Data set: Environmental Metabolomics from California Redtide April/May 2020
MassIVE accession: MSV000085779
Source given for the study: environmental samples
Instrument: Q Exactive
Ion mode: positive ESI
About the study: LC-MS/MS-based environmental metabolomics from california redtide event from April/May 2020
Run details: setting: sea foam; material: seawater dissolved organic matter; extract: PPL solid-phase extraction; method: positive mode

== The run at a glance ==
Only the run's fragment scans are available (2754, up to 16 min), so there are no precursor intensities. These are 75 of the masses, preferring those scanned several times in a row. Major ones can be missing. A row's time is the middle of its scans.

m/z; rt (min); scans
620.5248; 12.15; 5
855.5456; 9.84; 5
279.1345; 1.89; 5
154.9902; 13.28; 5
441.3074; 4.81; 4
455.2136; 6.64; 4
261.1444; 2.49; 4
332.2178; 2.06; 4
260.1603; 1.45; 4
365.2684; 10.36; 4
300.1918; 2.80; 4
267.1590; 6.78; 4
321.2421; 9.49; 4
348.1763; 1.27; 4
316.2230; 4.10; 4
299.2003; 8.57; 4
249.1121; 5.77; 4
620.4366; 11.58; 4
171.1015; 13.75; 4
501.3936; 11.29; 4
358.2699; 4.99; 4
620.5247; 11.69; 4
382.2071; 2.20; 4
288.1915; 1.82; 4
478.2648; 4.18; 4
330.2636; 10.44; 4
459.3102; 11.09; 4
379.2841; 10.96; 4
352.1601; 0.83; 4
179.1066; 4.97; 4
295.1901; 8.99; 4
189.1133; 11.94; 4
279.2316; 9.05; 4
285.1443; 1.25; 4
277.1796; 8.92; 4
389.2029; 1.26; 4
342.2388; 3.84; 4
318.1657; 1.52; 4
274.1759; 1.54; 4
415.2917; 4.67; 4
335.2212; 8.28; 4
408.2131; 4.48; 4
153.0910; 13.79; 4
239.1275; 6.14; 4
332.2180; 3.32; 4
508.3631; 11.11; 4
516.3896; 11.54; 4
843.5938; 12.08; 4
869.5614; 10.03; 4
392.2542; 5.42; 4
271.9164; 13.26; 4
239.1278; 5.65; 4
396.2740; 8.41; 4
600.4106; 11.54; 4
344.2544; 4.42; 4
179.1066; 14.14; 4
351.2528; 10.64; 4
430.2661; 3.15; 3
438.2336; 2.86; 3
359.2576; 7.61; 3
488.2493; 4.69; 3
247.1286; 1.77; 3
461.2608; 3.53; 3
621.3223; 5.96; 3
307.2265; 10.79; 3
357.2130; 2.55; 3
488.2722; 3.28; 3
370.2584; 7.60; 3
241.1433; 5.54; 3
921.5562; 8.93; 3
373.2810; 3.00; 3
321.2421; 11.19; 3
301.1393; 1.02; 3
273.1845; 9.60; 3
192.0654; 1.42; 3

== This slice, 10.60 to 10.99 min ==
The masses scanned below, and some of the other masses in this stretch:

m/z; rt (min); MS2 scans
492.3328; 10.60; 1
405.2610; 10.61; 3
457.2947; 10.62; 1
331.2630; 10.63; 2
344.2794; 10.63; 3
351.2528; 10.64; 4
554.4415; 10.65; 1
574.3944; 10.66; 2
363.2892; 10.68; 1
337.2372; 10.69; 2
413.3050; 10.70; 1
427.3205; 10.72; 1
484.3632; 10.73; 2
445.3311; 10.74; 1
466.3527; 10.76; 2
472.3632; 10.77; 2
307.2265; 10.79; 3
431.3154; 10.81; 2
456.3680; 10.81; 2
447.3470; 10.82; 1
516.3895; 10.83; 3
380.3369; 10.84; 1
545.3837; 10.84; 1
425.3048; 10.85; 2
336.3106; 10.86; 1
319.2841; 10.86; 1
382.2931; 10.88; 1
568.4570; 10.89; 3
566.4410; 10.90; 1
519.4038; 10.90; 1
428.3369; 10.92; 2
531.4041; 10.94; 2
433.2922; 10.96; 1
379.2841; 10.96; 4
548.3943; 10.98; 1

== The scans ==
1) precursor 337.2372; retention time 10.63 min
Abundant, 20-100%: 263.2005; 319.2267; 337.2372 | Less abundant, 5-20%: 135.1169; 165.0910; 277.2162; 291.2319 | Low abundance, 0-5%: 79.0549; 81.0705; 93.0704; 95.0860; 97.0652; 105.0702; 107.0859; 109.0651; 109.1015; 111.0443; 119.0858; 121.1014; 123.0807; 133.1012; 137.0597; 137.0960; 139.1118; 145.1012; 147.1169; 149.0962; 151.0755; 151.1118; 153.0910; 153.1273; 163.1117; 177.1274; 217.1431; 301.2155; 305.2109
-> Ion formula C20H33O4+; adduct and structure open.
Peak formulas, by exact mass: 81.0705 C6H9+; 93.0704 C7H9+; 95.0860 C7H11+; 107.0859 C8H11+; 109.0651 C7H9O+; 109.1015 C8H13+; 111.0443 C6H7O2+; 135.1169 C10H15+; 149.0962 C10H13O+; 151.1118 C10H15O+; 153.0910 C9H13O2+; 165.0910 C10H13O2+; 177.1274 C12H17O+; 263.2005 C17H27O2+; 277.2162 C18H29O2+; 291.2319 C19H31O2+; 319.2267 C20H31O3+; 337.2372 C20H33O4+ precursor

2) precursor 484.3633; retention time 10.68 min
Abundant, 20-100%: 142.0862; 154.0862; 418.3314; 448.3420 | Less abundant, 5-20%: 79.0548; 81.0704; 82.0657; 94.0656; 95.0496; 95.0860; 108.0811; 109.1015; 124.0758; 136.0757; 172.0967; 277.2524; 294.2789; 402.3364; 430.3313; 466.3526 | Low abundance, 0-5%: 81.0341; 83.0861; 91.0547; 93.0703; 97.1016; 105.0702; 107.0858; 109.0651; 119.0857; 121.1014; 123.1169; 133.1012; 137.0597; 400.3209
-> Likely formula C27H49NO6 ([M+H]+, ion C27H50NO6+).
Peak formulas, by exact mass: 79.0548 C6H7+; 81.0704 C6H9+; 82.0657 C5H8N+; 83.0861 C6H11+; 91.0547 C7H7+; 93.0703 C7H9+; 94.0656 C6H8N+; 95.0496 C6H7O+; 95.0860 C7H11+; 97.1016 C7H13+; 108.0811 C7H10N+; 109.1015 C8H13+; 124.0758 C7H10NO+; 136.0757 C8H10NO+; 142.0862 C7H12NO2+; 154.0862 C8H12NO2+; 172.0967 C8H14NO3+; 277.2524 C19H33O+; 294.2789 C19H36NO+; 402.3364 C26H44NO2+; 418.3314 C26H44NO3+; 430.3313 C27H44NO3+; 448.3420 C27H46NO4+; 466.3526 C27H48NO5+

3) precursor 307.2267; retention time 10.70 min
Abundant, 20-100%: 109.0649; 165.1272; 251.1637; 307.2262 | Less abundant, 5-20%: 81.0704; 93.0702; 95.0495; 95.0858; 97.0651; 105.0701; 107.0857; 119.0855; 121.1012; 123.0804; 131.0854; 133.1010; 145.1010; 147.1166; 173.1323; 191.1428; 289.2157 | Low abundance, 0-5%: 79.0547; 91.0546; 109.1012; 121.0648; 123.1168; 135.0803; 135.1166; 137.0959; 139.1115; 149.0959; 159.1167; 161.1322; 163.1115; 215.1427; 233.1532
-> Ion formula C19H31O3+; adduct and structure open.
Peak formulas, by exact mass: 79.0547 C6H7+; 81.0704 C6H9+; 93.0702 C7H9+; 95.0495 C6H7O+; 95.0858 C7H11+; 97.0651 C6H9O+; 105.0701 C8H9+; 107.0857 C8H11+; 109.0649 C7H9O+; 109.1012 C8H13+; 119.0855 C9H11+; 135.0803 C9H11O+; 137.0959 C9H13O+; 147.1166 C11H15+; 149.0959 C10H13O+; 163.1115 C11H15O+; 165.1272 C11H17O+; 173.1323 C13H17+; 191.1428 C13H19O+; 233.1532 C15H21O2+; 251.1637 C15H23O3+; 289.2157 C19H29O2+; 307.2262 C19H31O3+ precursor

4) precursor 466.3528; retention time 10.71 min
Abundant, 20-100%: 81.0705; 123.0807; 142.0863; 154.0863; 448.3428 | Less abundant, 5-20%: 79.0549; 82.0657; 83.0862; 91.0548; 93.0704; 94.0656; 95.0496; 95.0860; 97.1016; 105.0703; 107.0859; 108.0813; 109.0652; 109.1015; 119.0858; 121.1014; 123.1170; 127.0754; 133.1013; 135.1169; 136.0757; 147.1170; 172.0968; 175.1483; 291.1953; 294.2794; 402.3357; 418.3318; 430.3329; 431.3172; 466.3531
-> Best ion formula, uncertain: C27H48NO5+.
Peak formulas, by exact mass: 79.0549 C6H7+; 81.0705 C6H9+; 82.0657 C5H8N+; 83.0862 C6H11+; 91.0548 C7H7+; 93.0704 C7H9+; 94.0656 C6H8N+; 95.0496 C6H7O+; 95.0860 C7H11+; 97.1016 C7H13+; 105.0703 C8H9+; 107.0859 C8H11+; 108.0813 C7H10N+; 109.0652 C7H9O+; 109.1015 C8H13+; 119.0858 C9H11+; 123.1170 C9H15+; 127.0754 C7H11O2+; 135.1169 C10H15+; 136.0757 C8H10NO+; 142.0863 C7H12NO2+; 147.1170 C11H15+; 154.0863 C8H12NO2+; 172.0968 C8H14NO3+; 175.1483 C13H19+; 291.1953 C18H27O3+; 294.2794 C19H36NO+; 418.3318 C26H44NO3+; 430.3329 C27H44NO3+; 431.3172 C27H43O4+; 448.3428 C27H46NO4+; 466.3531 C27H48NO5+ precursor

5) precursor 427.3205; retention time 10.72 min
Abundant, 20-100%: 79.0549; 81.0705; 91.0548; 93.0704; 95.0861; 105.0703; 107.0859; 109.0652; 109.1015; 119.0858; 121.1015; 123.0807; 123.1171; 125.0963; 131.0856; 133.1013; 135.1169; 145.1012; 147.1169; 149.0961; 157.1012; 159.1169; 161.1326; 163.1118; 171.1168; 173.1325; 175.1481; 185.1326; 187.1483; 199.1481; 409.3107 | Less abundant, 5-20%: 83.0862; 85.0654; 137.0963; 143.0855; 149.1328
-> Ion formula C28H43O3+; adduct and structure open.
Peak formulas, by exact mass: 79.0549 C6H7+; 81.0705 C6H9+; 83.0862 C6H11+; 85.0654 C5H9O+; 91.0548 C7H7+; 93.0704 C7H9+; 95.0861 C7H11+; 105.0703 C8H9+; 107.0859 C8H11+; 109.0652 C7H9O+; 109.1015 C8H13+; 119.0858 C9H11+; 123.1171 C9H15+; 125.0963 C8H13O+; 135.1169 C10H15+; 137.0963 C9H13O+; 143.0855 C11H11+; 147.1169 C11H15+; 149.0961 C10H13O+; 149.1328 C11H17+; 157.1012 C12H13+; 159.1169 C12H15+; 161.1326 C12H17+; 163.1118 C11H15O+; 171.1168 C13H15+; 173.1325 C13H17+; 175.1481 C13H19+; 185.1326 C14H17+; 187.1483 C14H19+; 199.1481 C15H19+; 409.3107 C28H41O2+

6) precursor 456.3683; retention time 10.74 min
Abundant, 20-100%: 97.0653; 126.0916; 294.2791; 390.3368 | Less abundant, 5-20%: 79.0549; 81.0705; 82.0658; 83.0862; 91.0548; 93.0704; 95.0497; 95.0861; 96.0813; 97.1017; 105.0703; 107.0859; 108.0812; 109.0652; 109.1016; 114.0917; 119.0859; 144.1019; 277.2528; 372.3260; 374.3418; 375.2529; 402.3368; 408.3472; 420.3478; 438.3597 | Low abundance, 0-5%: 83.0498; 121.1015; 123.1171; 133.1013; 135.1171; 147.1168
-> Likely formula C26H49NO5 ([M+H]+, ion C26H50NO5+).
Peak formulas, by exact mass: 79.0549 C6H7+; 81.0705 C6H9+; 82.0658 C5H8N+; 83.0862 C6H11+; 91.0548 C7H7+; 93.0704 C7H9+; 95.0497 C6H7O+; 95.0861 C7H11+; 96.0813 C6H10N+; 97.0653 C6H9O+; 97.1017 C7H13+; 105.0703 C8H9+; 107.0859 C8H11+; 108.0812 C7H10N+; 109.0652 C7H9O+; 109.1016 C8H13+; 114.0917 C6H12NO+; 119.0859 C9H11+; 123.1171 C9H15+; 126.0916 C7H12NO+; 144.1019 C7H14NO2+; 277.2528 C19H33O+; 294.2791 C19H36NO+; 372.3260 C25H42NO+; 374.3418 C25H44NO+; 390.3368 C25H44NO2+; 402.3368 C26H44NO2+; 408.3472 C25H46NO3+; 420.3478 C26H46NO3+; 438.3597 C26H48NO4+

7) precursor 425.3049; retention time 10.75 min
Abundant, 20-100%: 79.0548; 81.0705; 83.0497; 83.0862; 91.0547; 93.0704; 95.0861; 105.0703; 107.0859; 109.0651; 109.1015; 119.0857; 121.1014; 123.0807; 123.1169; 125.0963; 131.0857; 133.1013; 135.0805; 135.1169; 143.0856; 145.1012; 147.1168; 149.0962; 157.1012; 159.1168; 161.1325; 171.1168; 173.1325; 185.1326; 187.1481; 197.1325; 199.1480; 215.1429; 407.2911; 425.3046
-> Ion formula C28H41O3+; adduct and structure open.
Peak formulas, by exact mass: 79.0548 C6H7+; 81.0705 C6H9+; 83.0497 C5H7O+; 83.0862 C6H11+; 91.0547 C7H7+; 93.0704 C7H9+; 95.0861 C7H11+; 105.0703 C8H9+; 107.0859 C8H11+; 109.0651 C7H9O+; 109.1015 C8H13+; 119.0857 C9H11+; 123.1169 C9H15+; 125.0963 C8H13O+; 135.0805 C9H11O+; 135.1169 C10H15+; 143.0856 C11H11+; 147.1168 C11H15+; 149.0962 C10H13O+; 157.1012 C12H13+; 159.1168 C12H15+; 161.1325 C12H17+; 171.1168 C13H15+; 173.1325 C13H17+; 185.1326 C14H17+; 187.1481 C14H19+; 197.1325 C15H17+; 199.1480 C15H19+; 215.1429 C15H19O+; 425.3046 C28H41O3+ precursor

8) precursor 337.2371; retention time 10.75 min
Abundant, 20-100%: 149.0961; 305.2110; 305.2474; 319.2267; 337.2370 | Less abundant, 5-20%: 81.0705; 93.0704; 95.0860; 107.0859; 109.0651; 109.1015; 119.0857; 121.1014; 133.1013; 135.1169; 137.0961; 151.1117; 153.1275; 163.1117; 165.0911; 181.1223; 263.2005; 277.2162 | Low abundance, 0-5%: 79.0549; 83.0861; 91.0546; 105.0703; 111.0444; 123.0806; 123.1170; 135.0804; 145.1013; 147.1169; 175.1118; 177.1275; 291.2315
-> Ion formula C20H33O4+; adduct and structure open.
Peak formulas, by exact mass: 79.0549 C6H7+; 81.0705 C6H9+; 83.0861 C6H11+; 91.0546 C7H7+; 93.0704 C7H9+; 95.0860 C7H11+; 105.0703 C8H9+; 107.0859 C8H11+; 109.0651 C7H9O+; 109.1015 C8H13+; 111.0444 C6H7O2+; 119.0857 C9H11+; 123.1170 C9H15+; 135.0804 C9H11O+; 135.1169 C10H15+; 137.0961 C9H13O+; 147.1169 C11H15+; 149.0961 C10H13O+; 151.1117 C10H15O+; 153.1275 C10H17O+; 163.1117 C11H15O+; 165.0911 C10H13O2+; 175.1118 C12H15O+; 177.1275 C12H17O+; 181.1223 C11H17O2+; 263.2005 C17H27O2+; 277.2162 C18H29O2+; 291.2315 C19H31O2+; 305.2110 C19H29O3+; 319.2267 C20H31O3+; 337.2370 C20H33O4+ precursor

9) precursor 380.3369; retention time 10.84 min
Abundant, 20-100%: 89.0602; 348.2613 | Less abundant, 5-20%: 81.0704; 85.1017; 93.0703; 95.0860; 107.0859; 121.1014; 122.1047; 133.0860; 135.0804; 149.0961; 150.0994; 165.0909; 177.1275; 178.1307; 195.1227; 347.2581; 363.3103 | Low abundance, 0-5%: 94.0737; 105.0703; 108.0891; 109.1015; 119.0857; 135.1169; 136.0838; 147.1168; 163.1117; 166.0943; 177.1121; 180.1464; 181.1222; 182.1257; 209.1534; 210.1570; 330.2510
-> Ion formula C20H46NO5+; adduct and structure open.

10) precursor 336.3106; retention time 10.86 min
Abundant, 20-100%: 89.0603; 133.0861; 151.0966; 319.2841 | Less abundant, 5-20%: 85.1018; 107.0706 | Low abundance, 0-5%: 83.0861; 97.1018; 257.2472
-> Likely Triethylene Glycol Monododecyl Ether, CCCCCCCCCCCCOCCOCCOCCO or a close isomer (C18H38O4, [M+NH4]+).
Peak formulas, by exact mass: 85.1018 C6H13+; 107.0706 C4H11O3+; 151.0966 C6H15O4+; 319.2841 C18H39O4+

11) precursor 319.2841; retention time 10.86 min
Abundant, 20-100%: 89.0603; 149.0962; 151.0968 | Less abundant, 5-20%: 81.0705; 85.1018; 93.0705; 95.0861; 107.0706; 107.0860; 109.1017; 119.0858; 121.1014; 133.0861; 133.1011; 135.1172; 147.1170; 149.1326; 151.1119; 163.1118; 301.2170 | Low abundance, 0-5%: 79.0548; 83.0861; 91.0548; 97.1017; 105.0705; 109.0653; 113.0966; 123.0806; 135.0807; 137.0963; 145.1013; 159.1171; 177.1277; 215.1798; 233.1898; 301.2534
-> Comes out with scan 10, and the two masses fit one molecule, C18H38O4, as [M+NH4]+ there and [M+H]+ here. So this ion is probably C18H39O4+.
Chance of each structure for C18H38O4 [M+H]+: Triethylene Glycol Monododecyl Ether, CCCCCCCCCCCCOCCOCCOCCO (13%); other (87%)
Peak formulas, by exact mass: 81.0705 C6H9+; 85.1018 C6H13+; 93.0705 C7H9+; 95.0861 C7H11+; 105.0705 C8H9+; 107.0706 C4H11O3+; 107.0860 C8H11+; 109.1017 C8H13+; 119.0858 C9H11+; 135.1172 C10H15+; 147.1170 C11H15+; 149.1326 C11H17+; 151.0968 C6H15O4+; 151.1119 C10H15O+

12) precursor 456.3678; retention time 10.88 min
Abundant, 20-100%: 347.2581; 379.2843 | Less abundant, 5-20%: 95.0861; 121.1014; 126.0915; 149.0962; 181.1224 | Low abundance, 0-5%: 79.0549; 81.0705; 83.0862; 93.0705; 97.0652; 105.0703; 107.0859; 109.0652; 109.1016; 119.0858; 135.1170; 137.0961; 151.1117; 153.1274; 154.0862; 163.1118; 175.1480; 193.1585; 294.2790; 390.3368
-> Ion formula C26H50NO5+; adduct and structure open. A better scan would help confirm this. Some main peaks are unassigned, so the spectrum may be mixed.

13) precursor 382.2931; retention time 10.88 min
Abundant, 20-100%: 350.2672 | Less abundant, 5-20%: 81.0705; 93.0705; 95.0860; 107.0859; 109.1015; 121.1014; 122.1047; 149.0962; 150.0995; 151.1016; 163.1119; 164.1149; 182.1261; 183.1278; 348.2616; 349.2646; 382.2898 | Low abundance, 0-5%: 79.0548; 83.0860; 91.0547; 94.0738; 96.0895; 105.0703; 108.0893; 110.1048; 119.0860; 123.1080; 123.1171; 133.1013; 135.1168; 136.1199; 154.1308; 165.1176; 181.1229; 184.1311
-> Losses from the precursor: CH4O to 350.2672. By mass alone: 163.1119 C11H15O+, 149.0962 C10H13O+, 109.1015 C8H13+, 107.0859 C8H11+, 95.0860 C7H11+, 93.0705 C7H9+, 81.0705 C6H9+. Formula: undetermined. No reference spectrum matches.

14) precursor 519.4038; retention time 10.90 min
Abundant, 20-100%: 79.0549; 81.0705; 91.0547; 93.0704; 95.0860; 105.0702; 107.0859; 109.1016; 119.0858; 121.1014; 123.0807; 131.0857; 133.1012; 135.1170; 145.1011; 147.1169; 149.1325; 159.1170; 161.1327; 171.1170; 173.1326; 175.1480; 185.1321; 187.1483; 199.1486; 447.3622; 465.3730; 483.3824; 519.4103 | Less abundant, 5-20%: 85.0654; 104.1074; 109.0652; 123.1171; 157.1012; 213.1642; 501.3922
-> Likely formula C32H54O5 ([M+H]+, ion C32H55O5+).
Peak formulas, by exact mass: 79.0549 C6H7+; 81.0705 C6H9+; 85.0654 C5H9O+; 91.0547 C7H7+; 93.0704 C7H9+; 95.0860 C7H11+; 105.0702 C8H9+; 107.0859 C8H11+; 109.0652 C7H9O+; 109.1016 C8H13+; 119.0858 C9H11+; 123.1171 C9H15+; 135.1170 C10H15+; 147.1169 C11H15+; 149.1325 C11H17+; 157.1012 C12H13+; 159.1170 C12H15+; 161.1327 C12H17+; 171.1170 C13H15+; 173.1326 C13H17+; 175.1480 C13H19+; 185.1321 C14H17+; 187.1483 C14H19+; 199.1486 C15H19+; 213.1642 C16H21+; 447.3622 C32H47O+; 465.3730 C32H49O2+; 483.3824 C32H51O3+; 519.4103 C32H55O5+ precursor

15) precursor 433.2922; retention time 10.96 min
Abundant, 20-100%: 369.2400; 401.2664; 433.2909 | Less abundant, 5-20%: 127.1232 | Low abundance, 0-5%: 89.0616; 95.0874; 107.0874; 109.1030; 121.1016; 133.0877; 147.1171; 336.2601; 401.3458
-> Likely formula C24H42O5 ([M+Na]+, ion C24H42NaO5+). Another ion of the same compound would help confirm this.
Peak formulas, by exact mass: 401.2664 C23H38NaO4+; 433.2909 C24H42NaO5+ precursor

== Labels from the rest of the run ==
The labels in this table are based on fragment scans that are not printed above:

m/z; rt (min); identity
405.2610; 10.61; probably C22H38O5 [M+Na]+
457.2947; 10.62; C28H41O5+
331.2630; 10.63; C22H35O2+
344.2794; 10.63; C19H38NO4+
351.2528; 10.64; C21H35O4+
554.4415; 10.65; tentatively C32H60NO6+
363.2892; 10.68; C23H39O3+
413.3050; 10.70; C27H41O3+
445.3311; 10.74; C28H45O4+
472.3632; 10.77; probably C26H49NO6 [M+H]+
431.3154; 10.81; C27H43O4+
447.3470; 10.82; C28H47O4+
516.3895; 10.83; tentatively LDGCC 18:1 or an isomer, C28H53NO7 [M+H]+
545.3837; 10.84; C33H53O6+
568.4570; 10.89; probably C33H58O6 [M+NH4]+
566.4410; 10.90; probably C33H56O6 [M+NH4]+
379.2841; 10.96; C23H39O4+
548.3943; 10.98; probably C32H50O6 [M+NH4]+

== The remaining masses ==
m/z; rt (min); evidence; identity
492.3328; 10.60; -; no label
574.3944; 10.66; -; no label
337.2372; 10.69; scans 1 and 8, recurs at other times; C20H33O4+ (perhaps background, or a peak's tail)
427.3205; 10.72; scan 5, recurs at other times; C28H43O3+ (perhaps background, or a peak's tail)
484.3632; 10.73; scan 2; probably C27H49NO6 [M+H]+
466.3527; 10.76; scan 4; tentatively C27H48NO5+
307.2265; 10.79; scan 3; C19H31O3+
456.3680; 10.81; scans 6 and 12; probably C26H49NO5 [M+H]+
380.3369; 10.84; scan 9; probably C20H46NO5+
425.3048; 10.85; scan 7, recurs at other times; C28H41O3+ (perhaps background, or a peak's tail)
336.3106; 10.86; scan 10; likely Triethylene Glycol Monododecyl Ether or an isomer, C18H38O4 [M+NH4]+, usually a lab contaminant
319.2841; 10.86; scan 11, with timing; probably [M+H]+ of the molecule that gives 336.3106 (likely Triethylene Glycol Monododecyl Ether or an isomer), usually a lab contaminant
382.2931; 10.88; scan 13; no label
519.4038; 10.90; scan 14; probably C32H54O5 [M+H]+
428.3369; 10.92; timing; probably [M+NH4]+ of the molecule that gives 433.2922 (C24H42O5)
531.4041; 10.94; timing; probably [M+H-H2O]+ of the molecule that gives 566.4410 (C33H56O6)
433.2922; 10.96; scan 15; probably C24H42O5 [M+Na]+

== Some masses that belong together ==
- At 10.86 min, 2 masses probably come from one molecule, likely Triethylene Glycol Monododecyl Ether or an isomer (C18H38O4), usually a lab contaminant: 336.3106 [M+NH4]+ and 319.2841 [M+H]+.
- At 10.90 min, 2 masses probably come from one molecule, C33H56O6: 566.4410 [M+NH4]+ and 531.4041 [M+H-H2O]+.
- At 10.96 min, 2 masses probably come from one molecule, C24H42O5: 433.2922 [M+Na]+ and 428.3369 [M+NH4]+.